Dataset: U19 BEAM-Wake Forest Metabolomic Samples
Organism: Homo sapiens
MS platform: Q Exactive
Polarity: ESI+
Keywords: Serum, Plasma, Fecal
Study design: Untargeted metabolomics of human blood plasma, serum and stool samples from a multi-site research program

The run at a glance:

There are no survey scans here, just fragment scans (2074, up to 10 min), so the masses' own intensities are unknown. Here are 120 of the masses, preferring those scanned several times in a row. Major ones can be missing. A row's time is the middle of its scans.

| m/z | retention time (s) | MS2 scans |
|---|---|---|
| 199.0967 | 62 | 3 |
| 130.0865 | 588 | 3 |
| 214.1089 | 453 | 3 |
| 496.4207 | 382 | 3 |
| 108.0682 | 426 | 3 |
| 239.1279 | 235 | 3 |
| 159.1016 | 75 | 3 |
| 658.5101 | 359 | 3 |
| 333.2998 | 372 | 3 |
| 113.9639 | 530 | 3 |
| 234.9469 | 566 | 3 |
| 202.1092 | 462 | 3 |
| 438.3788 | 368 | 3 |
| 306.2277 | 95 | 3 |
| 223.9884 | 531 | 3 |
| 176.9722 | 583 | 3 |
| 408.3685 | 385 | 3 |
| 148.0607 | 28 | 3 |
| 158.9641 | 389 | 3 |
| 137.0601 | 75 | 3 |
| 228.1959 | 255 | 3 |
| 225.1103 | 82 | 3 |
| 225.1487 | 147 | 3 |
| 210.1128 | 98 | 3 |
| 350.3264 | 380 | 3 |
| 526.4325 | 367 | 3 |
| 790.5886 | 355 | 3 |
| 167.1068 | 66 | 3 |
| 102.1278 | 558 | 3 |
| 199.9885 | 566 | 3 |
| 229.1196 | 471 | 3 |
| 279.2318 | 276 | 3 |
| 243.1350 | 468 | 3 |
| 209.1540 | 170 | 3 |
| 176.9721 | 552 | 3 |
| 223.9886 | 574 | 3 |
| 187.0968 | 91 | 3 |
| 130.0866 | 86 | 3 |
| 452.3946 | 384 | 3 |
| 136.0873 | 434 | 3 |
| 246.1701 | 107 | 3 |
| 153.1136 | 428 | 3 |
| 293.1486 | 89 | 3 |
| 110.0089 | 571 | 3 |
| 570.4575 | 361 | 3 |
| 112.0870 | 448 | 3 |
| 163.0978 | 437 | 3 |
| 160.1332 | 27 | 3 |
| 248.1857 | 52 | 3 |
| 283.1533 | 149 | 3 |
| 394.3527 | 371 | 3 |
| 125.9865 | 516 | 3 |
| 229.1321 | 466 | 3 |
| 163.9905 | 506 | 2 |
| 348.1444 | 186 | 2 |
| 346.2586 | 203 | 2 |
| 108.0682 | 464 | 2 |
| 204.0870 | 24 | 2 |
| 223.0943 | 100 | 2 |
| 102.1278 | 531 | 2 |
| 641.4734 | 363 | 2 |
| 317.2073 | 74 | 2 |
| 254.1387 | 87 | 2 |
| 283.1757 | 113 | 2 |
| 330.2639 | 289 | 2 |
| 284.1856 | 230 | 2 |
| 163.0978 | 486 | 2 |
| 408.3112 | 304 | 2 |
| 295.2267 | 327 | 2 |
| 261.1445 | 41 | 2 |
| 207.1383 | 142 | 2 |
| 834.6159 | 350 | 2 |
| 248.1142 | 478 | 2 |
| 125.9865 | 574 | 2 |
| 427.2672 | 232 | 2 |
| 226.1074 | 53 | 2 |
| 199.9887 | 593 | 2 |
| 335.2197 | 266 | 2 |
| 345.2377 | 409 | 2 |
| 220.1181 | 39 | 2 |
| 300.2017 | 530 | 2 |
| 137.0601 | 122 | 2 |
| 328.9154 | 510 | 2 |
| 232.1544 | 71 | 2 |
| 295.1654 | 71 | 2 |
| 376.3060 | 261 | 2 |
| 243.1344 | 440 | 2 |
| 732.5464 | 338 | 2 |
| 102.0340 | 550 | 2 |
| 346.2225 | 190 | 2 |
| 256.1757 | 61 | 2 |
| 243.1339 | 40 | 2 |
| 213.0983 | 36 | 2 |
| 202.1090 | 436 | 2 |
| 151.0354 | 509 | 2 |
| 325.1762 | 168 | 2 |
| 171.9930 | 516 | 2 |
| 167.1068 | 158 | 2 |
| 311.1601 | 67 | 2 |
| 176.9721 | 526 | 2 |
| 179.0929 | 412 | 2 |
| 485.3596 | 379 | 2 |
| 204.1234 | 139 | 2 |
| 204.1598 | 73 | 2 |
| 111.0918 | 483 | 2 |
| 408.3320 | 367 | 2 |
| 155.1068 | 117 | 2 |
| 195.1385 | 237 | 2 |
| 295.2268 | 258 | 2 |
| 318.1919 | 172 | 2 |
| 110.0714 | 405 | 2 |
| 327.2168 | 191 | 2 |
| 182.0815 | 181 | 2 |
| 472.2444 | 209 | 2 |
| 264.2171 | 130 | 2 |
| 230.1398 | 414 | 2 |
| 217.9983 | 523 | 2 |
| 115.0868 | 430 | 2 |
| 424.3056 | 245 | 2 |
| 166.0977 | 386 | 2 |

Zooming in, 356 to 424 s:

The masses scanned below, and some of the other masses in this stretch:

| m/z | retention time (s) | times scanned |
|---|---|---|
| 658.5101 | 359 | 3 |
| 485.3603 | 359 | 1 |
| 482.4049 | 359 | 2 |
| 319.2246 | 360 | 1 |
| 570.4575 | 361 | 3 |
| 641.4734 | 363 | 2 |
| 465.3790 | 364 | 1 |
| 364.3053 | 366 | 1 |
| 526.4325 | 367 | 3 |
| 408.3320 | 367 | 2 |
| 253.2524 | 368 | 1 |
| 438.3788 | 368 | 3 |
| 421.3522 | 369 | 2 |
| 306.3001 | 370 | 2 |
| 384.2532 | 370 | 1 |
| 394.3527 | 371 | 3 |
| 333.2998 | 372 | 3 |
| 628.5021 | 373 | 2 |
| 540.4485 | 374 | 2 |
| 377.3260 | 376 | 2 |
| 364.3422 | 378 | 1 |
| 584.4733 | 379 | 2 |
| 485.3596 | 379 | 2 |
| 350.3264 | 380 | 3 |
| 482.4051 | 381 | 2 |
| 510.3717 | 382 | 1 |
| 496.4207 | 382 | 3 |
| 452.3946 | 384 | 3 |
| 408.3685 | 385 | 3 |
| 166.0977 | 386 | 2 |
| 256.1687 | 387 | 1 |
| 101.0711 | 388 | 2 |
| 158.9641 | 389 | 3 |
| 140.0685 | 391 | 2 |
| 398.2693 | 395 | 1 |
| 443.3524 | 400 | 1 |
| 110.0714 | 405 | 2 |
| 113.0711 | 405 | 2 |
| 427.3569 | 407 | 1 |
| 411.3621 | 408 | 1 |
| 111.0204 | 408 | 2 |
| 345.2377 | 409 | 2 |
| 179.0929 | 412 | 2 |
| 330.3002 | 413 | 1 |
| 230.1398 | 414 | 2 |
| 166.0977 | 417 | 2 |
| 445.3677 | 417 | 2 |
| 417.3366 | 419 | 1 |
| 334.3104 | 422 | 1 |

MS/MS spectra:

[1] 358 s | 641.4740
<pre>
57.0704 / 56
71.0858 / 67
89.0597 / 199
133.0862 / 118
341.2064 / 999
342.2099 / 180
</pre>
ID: Fragments with one fitting formula: 133.0862 C6H13O3+, 89.0597 C4H9O2+, 71.0858 C5H11+, 57.0704 C4H9+. Possible markers: 89.0597 (polyethylene glycol unit).

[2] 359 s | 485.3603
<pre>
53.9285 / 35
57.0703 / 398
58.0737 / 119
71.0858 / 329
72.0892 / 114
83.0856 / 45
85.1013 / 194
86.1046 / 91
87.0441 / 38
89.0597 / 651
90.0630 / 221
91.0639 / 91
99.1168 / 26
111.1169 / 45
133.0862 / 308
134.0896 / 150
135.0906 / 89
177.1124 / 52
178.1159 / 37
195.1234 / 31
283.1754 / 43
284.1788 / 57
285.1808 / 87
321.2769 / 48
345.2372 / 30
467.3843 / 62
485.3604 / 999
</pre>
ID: C29H50NaO4+; most likely C29H50O4 as [M+Na]+. No structure assigned. This ion alone may not settle the call.
Peak assignments:
57.0703 C4H9+
71.0858 C5H11+
83.0856 C6H11+
85.1013 C6H13+
87.0441 C4H7O2+
99.1168 C7H15+
111.1169 C8H15+
321.2769 C19H38NaO2+
485.3604 C29H50NaO4+ precursor

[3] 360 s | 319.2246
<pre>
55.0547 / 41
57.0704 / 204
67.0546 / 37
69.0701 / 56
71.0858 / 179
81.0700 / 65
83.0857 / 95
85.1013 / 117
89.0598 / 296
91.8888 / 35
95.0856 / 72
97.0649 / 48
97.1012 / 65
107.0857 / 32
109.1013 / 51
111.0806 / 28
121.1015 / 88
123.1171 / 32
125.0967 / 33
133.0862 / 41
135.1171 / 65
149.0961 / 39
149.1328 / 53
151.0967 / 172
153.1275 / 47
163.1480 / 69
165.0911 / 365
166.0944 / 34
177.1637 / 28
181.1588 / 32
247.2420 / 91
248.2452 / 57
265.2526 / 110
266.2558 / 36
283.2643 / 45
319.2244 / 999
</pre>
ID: Ion formula C18H32NaO3+; adduct and structure open. This ion alone may not settle the call.
Peak assignments:
55.0547 C4H7+
57.0704 C4H9+
67.0546 C5H7+
69.0701 C5H9+
71.0858 C5H11+
81.0700 C6H9+
83.0857 C6H11+
85.1013 C6H13+
95.0856 C7H11+
97.0649 C6H9O+
97.1012 C7H13+
107.0857 C8H11+
109.1013 C8H13+
111.0806 C7H11O+
121.1015 C9H13+
123.1171 C9H15+
125.0967 C8H13O+
135.1171 C10H15+
149.0961 C10H13O+
149.1328 C11H17+
153.1275 C10H17O+
163.1480 C12H19+
165.0911 C10H13O2+
177.1637 C13H21+
181.1588 C12H21O+
319.2244 C18H32NaO3+ precursor

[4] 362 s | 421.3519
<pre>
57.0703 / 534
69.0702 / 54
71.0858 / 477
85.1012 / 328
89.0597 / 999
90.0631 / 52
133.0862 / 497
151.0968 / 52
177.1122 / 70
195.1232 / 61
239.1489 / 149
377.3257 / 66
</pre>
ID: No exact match. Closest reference: Laureth-5, CCCCCCCCCCCCOCCOCCOCCOCCOCCO ([M+H]+ 407.3367), shifted by +14.0157 (+CH2). Likely C23H48O6, observed as [M+H]+. Most simply one more CH2 (methylated form or homolog), position undetermined. The link is tentative.
Peak assignments:
57.0703 C4H9+
69.0702 C5H9+
71.0858 C5H11+
85.1012 C6H13+
151.0968 C6H15O4+
195.1232 C8H19O5+
239.1489 C10H23O6+

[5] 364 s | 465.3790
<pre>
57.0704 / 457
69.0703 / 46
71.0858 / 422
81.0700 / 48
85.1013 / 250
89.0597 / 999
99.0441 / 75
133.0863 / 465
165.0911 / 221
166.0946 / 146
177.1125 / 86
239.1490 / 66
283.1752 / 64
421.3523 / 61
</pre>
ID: C25H53O7+; most likely C25H52O7 as [M+H]+. No structure assigned. Likely class: Organooxygen compounds.
Peak assignments:
57.0704 C4H9+
69.0703 C5H9+
71.0858 C5H11+
81.0700 C6H9+
85.1013 C6H13+
99.0441 C5H7O2+
165.0911 C10H13O2+
239.1490 C10H23O6+
283.1752 C12H27O7+
421.3523 C23H49O6+

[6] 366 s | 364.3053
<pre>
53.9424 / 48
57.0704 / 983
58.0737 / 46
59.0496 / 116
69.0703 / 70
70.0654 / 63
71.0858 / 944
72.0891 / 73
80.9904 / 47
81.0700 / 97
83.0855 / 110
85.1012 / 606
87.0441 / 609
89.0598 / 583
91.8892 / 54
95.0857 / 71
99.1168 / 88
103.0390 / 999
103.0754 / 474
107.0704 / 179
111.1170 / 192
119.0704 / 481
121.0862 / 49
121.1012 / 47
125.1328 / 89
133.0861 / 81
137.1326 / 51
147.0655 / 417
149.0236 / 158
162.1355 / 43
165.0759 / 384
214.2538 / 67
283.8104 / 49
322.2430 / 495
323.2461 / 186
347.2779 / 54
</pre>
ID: C19H42NO5+; most likely C19H38O5 as [M+NH4]+. No structure assigned.
Peak assignments:
57.0704 C4H9+
59.0496 C3H7O+
69.0703 C5H9+
71.0858 C5H11+
81.0700 C6H9+
83.0855 C6H11+
85.1012 C6H13+
87.0441 C4H7O2+
95.0857 C7H11+
99.1168 C7H15+
103.0390 C4H7O3+
103.0754 C5H11O2+
107.0704 C4H11O3+
111.1170 C8H15+
119.0704 C5H11O3+
121.0862 C5H13O3+
121.1012 C9H13+
125.1328 C9H17+
137.1326 C10H17+
147.0655 C6H11O4+
165.0759 C6H13O5+
214.2538 C14H32N+
Chance of each structure for C19H38O5 [M+NH4]+:
36% 2-[2-(2-tridecoxyethoxy)ethoxy]acetic acid, CCCCCCCCCCCCCOCCOCCOCC(=O)O
64% other

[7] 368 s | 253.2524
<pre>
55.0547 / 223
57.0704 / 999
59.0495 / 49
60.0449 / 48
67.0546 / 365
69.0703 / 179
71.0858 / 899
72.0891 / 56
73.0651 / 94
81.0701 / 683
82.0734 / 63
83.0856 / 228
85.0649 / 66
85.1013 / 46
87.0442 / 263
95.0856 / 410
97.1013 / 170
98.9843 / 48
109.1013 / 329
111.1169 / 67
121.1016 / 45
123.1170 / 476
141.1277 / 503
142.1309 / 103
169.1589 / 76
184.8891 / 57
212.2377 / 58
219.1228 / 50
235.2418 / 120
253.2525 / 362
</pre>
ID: Ion formula C17H33O+; adduct and structure open. Likely class: Fatty Acyls.
Peak assignments:
55.0547 C4H7+
57.0704 C4H9+
59.0495 C3H7O+
67.0546 C5H7+
69.0703 C5H9+
71.0858 C5H11+
73.0651 C4H9O+
81.0701 C6H9+
83.0856 C6H11+
85.0649 C5H9O+
85.1013 C6H13+
95.0856 C7H11+
97.1013 C7H13+
109.1013 C8H13+
111.1169 C8H15+
121.1016 C9H13+
123.1170 C9H15+
141.1277 C9H17O+
169.1589 C11H21O+
235.2418 C17H31+
253.2525 C17H33O+ precursor

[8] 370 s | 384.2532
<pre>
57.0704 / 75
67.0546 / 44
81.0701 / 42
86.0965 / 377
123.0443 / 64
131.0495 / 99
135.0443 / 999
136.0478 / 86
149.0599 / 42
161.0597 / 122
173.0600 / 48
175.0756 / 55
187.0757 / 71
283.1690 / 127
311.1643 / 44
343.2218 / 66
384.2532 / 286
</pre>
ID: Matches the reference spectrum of guineensine. Formula C24H33NO3, ion [M+H]+, structure CC(C)CNC(=O)C=CC=CCCCCCCC=Cc1ccc2c(c1)OCO2. Branching and double-bond position are not determined by this spectrum.
Peak assignments:
57.0704 C4H9+
67.0546 C5H7+
81.0701 C6H9+
86.0965 C5H12N+
123.0443 C7H7O2+
131.0495 C9H7O+
135.0443 C8H7O2+
149.0599 C9H9O2+
161.0597 C10H9O2+
173.0600 C11H9O2+
175.0756 C11H11O2+
187.0757 C12H11O2+
283.1690 C19H23O2+
311.1643 C20H23O3+
384.2532 C24H34NO3+ precursor

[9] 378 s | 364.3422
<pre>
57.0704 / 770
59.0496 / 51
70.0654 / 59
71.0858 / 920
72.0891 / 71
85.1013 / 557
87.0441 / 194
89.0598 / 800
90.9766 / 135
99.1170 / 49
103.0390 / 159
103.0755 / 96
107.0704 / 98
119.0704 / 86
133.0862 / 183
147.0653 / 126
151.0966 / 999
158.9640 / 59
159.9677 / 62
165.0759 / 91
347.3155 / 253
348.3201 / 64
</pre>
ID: C20H46NO4+; most likely C20H42O4 as [M+NH4]+. No structure assigned. Likely class: Organooxygen compounds.
Peak assignments:
57.0704 C4H9+
59.0496 C3H7O+
71.0858 C5H11+
85.1013 C6H13+
87.0441 C4H7O2+
99.1170 C7H15+
103.0390 C4H7O3+
103.0755 C5H11O2+
107.0704 C4H11O3+
119.0704 C5H11O3+
151.0966 C6H15O4+
347.3155 C20H43O4+
Chance of each structure for C20H42O4 [M+NH4]+:
44% 2-[2-(2-tetradecoxyethoxy)ethoxy]ethanol, CCCCCCCCCCCCCCOCCOCCOCCO
56% other

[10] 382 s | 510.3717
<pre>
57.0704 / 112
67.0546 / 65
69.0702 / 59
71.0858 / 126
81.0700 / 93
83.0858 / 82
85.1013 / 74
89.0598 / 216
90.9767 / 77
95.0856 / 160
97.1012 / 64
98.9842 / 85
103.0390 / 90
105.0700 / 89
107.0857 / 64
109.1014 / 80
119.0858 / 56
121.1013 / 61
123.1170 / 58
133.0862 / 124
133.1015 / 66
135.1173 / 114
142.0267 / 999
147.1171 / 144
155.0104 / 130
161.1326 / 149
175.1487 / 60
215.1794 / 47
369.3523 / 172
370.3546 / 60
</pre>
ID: Level 3: C29H52NO4P | [M+H]+ | CC(C)CCCC(C)C1CCC2C3CC=C4CC(OP(=O)(O)OCCN)CCC4(C)C3CCC12C or isomer.
Peak assignments:
67.0546 C5H7+
69.0702 C5H9+
71.0858 C5H11+
81.0700 C6H9+
83.0858 C6H11+
95.0856 C7H11+
97.1012 C7H13+
105.0700 C8H9+
107.0857 C8H11+
109.1014 C8H13+
119.0858 C9H11+
121.1013 C9H13+
123.1170 C9H15+
133.1015 C10H13+
135.1173 C10H15+
142.0267 C2H9NO4P+
147.1171 C11H15+
161.1326 C12H17+
175.1487 C13H19+
215.1794 C16H23+
369.3523 C27H45+

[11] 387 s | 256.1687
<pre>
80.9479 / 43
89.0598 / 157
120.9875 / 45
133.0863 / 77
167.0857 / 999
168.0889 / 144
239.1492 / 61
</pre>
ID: Best ion formula, uncertain: C17H22NO+. This scan alone may not settle the call.
Peak assignments:
167.0857 C13H11+

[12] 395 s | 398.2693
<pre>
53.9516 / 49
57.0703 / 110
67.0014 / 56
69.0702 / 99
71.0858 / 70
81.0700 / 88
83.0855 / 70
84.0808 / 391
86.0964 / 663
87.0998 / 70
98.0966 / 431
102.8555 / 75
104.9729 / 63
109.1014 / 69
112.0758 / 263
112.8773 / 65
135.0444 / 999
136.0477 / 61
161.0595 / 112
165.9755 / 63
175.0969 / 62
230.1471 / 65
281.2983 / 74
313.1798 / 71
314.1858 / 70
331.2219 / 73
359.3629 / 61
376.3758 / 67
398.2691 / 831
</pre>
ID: C25H36NO3+; most likely C25H35NO3 as [M+H]+. No structure assigned. Likely class: Benzodioxoles.
Peak assignments:
57.0703 C4H9+
69.0702 C5H9+
71.0858 C5H11+
81.0700 C6H9+
83.0855 C6H11+
84.0808 C5H10N+
86.0964 C5H12N+
98.0966 C6H12N+
109.1014 C8H13+
112.0758 C6H10NO+
135.0444 C8H7O2+
161.0595 C10H9O2+
313.1798 C20H25O3+
398.2691 C25H36NO3+ precursor
Chance of each structure for C25H35NO3 [M+H]+:
48% O=C(C=CCCCCCCCCC=Cc1ccc2c(c1)OCO2)N1CCCCC1
52% other

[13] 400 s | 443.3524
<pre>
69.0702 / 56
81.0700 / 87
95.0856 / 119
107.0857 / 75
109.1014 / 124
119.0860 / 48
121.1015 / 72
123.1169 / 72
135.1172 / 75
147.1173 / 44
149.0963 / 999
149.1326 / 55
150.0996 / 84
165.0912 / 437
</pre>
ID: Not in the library, but it fragments like 11-oxo-alpha-amyrin (CC1CCC2(C)CCC3(C)C(=CC(=O)C4C5(C)CCC(O)C(C)(C)C5CCC43C)C2C1C) offset by +1.9793 = +O -CH2. So [M+H]+ of C29H46O3. The formula is firmer than the structure.
Peak assignments:
69.0702 C5H9+
81.0700 C6H9+
95.0856 C7H11+
107.0857 C8H11+
109.1014 C8H13+
119.0860 C9H11+
121.1015 C9H13+
123.1169 C9H15+
135.1172 C10H15+
147.1173 C11H15+
149.0963 C10H13O+
149.1326 C11H17+
165.0912 C10H13O2+

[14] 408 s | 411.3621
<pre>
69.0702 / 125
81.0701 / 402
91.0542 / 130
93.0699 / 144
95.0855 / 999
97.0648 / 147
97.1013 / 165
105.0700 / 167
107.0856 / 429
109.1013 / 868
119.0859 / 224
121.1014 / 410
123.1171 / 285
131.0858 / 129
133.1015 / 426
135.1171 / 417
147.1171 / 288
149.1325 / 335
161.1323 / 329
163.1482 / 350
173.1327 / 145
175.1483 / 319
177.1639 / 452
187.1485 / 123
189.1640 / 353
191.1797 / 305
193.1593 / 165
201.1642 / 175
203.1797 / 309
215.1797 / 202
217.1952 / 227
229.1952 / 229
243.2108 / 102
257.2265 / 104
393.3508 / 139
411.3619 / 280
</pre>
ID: Ion formula C29H47O+; adduct and structure open. Likely class: Prenol lipids.
Peak assignments:
69.0702 C5H9+
81.0701 C6H9+
91.0542 C7H7+
93.0699 C7H9+
95.0855 C7H11+
97.0648 C6H9O+
97.1013 C7H13+
105.0700 C8H9+
107.0856 C8H11+
109.1013 C8H13+
119.0859 C9H11+
121.1014 C9H13+
123.1171 C9H15+
131.0858 C10H11+
133.1015 C10H13+
135.1171 C10H15+
147.1171 C11H15+
149.1325 C11H17+
161.1323 C12H17+
163.1482 C12H19+
173.1327 C13H17+
175.1483 C13H19+
177.1639 C13H21+
187.1485 C14H19+
189.1640 C14H21+
191.1797 C14H23+
193.1593 C13H21O+
201.1642 C15H21+
203.1797 C15H23+
215.1797 C16H23+
217.1952 C16H25+
229.1952 C17H25+
243.2108 C18H27+
257.2265 C19H29+
393.3508 C29H45+
411.3619 C29H47O+ precursor

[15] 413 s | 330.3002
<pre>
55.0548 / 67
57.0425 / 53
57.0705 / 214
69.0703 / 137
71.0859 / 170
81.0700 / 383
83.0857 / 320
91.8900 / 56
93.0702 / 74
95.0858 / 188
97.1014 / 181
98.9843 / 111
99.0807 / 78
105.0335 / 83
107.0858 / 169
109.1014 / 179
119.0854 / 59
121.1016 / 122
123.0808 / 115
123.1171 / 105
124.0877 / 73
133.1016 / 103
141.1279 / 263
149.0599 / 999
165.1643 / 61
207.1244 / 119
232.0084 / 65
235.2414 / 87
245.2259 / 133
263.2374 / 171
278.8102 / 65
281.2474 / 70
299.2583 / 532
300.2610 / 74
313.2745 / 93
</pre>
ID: Ion formula C19H40NO3+; adduct and structure open. Likely class: Fatty Acyls.
Peak assignments:
55.0548 C4H7+
57.0705 C4H9+
69.0703 C5H9+
71.0859 C5H11+
81.0700 C6H9+
83.0857 C6H11+
93.0702 C7H9+
95.0858 C7H11+
97.1014 C7H13+
99.0807 C6H11O+
107.0858 C8H11+
109.1014 C8H13+
119.0854 C9H11+
121.1016 C9H13+
123.0808 C8H11O+
123.1171 C9H15+
133.1016 C10H13+
141.1279 C9H17O+
165.1643 C12H21+
235.2414 C17H31+
245.2259 C18H29+
263.2374 C18H31O+
281.2474 C18H33O2+
299.2583 C18H35O3+
313.2745 C19H37O3+

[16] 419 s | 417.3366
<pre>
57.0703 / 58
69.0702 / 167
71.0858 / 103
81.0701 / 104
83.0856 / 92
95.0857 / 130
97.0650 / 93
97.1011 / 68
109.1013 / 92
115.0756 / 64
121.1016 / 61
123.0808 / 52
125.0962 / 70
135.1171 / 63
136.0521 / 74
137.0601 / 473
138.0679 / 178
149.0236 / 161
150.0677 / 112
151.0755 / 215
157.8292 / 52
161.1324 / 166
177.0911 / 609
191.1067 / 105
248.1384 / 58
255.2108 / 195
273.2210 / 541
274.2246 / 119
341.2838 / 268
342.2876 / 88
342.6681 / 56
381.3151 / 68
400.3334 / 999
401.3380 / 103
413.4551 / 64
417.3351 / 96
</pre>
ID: Ion formula C27H45O3+; adduct and structure open.
Peak assignments:
57.0703 C4H9+
69.0702 C5H9+
71.0858 C5H11+
81.0701 C6H9+
83.0856 C6H11+
95.0857 C7H11+
97.0650 C6H9O+
97.1011 C7H13+
109.1013 C8H13+
115.0756 C6H11O2+
121.1016 C9H13+
123.0808 C8H11O+
125.0962 C8H13O+
135.1171 C10H15+
137.0601 C8H9O2+
138.0679 C8H10O2+•
149.0236 C8H5O3+
150.0677 C9H10O2+•
151.0755 C9H11O2+
161.1324 C12H17+
177.0911 C11H13O2+
191.1067 C12H15O2+
255.2108 C19H27+
273.2210 C19H29O+
341.2838 C24H37O+
381.3151 C27H41O+
400.3334 C27H44O2+•
417.3351 C27H45O3+ precursor

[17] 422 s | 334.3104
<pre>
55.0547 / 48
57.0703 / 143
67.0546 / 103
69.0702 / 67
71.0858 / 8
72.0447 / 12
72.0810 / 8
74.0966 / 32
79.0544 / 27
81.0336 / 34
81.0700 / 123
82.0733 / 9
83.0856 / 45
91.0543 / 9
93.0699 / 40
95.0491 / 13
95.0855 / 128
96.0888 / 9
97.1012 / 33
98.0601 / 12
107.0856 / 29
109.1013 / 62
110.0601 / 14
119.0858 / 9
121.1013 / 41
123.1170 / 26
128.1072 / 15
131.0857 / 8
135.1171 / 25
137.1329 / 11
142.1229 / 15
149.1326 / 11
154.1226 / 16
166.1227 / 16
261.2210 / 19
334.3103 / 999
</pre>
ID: Ion formula C22H40NO+; adduct and structure open. Likely class: Fatty Acyls.
Peak assignments:
55.0547 C4H7+
57.0703 C4H9+
67.0546 C5H7+
69.0702 C5H9+
71.0858 C5H11+
72.0447 C3H6NO+
72.0810 C4H10N+
74.0966 C4H12N+
79.0544 C6H7+
81.0336 C5H5O+
81.0700 C6H9+
83.0856 C6H11+
91.0543 C7H7+
93.0699 C7H9+
95.0491 C6H7O+
95.0855 C7H11+
97.1012 C7H13+
98.0601 C5H8NO+
107.0856 C8H11+
109.1013 C8H13+
110.0601 C6H8NO+
119.0858 C9H11+
121.1013 C9H13+
123.1170 C9H15+
128.1072 C7H14NO+
131.0857 C10H11+
135.1171 C10H15+
137.1329 C10H17+
142.1229 C8H16NO+
149.1326 C11H17+
154.1226 C9H16NO+
166.1227 C10H16NO+
261.2210 C18H29O+
334.3103 C22H40NO+ precursor

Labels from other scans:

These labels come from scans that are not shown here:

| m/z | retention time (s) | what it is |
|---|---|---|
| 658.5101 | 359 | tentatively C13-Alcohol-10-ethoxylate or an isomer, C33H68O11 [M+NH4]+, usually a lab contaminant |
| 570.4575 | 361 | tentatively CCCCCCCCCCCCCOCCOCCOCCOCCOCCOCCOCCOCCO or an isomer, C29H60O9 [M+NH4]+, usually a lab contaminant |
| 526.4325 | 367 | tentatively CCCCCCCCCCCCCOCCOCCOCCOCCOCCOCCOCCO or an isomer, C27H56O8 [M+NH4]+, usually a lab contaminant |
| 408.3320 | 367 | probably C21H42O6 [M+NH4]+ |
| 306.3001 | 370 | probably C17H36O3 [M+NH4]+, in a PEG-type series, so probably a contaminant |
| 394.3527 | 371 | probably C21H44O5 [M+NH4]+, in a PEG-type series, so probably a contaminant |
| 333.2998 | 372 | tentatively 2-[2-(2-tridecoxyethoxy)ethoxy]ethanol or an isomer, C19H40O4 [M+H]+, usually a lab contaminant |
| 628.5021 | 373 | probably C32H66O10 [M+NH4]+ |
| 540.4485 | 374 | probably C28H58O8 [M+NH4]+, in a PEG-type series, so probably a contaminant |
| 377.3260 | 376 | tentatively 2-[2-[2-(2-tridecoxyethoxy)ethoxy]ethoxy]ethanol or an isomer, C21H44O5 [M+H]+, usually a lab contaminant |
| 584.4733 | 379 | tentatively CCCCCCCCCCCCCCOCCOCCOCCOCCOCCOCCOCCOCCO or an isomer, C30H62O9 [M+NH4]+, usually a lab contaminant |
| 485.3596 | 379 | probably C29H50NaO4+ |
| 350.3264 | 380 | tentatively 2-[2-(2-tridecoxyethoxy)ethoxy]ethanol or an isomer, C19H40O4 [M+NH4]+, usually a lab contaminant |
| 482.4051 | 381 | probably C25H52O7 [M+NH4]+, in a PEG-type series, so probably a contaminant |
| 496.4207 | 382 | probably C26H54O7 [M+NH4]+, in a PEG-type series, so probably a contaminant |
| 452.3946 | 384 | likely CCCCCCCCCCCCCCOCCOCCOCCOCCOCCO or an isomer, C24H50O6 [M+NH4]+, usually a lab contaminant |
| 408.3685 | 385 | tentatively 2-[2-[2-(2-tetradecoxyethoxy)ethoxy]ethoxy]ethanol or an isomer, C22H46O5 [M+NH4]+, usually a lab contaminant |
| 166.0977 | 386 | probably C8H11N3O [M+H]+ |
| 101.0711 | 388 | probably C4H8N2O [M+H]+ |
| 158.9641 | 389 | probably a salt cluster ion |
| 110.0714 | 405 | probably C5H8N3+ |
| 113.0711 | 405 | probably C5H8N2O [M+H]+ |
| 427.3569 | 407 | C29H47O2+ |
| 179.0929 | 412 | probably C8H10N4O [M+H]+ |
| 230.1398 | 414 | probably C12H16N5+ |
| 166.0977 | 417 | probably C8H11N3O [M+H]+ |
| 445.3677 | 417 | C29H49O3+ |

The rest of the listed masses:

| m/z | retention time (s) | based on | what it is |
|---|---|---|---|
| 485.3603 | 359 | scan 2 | probably C29H50O4 [M+Na]+ |
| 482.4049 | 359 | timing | probably [M+NH4]+ of the molecule that gives 465.3790 (C25H52O7), in a PEG-type series, so probably a contaminant |
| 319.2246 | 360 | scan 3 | probably C18H32NaO3+ |
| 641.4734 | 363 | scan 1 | unlabelled |
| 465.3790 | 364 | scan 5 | probably C25H52O7 [M+H]+, in a PEG-type series, so probably a contaminant |
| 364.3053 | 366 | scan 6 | probably C19H38O5 [M+NH4]+ |
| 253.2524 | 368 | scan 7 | C17H33O+ |
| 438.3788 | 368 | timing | probably [M+NH4]+ of the molecule that gives 421.3522 (C23H48O6), in a PEG-type series, so probably a contaminant |
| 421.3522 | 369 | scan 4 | probably C23H48O6 [M+H]+, in a PEG-type series, so probably a contaminant |
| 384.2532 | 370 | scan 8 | putatively guineensine or an isomer, C24H33NO3 [M+H]+ |
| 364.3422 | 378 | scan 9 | probably C20H42O4 [M+NH4]+, in a PEG-type series, so probably a contaminant |
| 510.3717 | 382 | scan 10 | tentatively CC(C)CCCC(C)C1CCC2C3CC=C4CC(OP(=O)(O)OCCN)CCC4(C)C3CCC12C or an isomer, C29H52NO4P [M+H]+ |
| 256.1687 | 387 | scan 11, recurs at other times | tentatively C17H22NO+ (perhaps background, or a peak's tail) |
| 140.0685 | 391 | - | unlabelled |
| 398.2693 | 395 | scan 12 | probably C25H35NO3 [M+H]+ |
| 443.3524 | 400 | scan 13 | probably C29H46O3 [M+H]+ |
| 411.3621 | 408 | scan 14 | C29H47O+ |
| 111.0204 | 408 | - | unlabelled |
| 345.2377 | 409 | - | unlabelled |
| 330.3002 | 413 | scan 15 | C19H40NO3+ |
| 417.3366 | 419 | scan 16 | C27H45O3+ |
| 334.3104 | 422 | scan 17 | C22H40NO+ |

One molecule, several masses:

- At 364 s, 2 masses probably come from one molecule, C25H52O7, in a PEG-type series, so probably a contaminant: 465.3790 [M+H]+ and 482.4049 [M+NH4]+.
- At 369 s, 2 masses probably come from one molecule, C23H48O6, in a PEG-type series, so probably a contaminant: 421.3522 [M+H]+ and 438.3788 [M+NH4]+.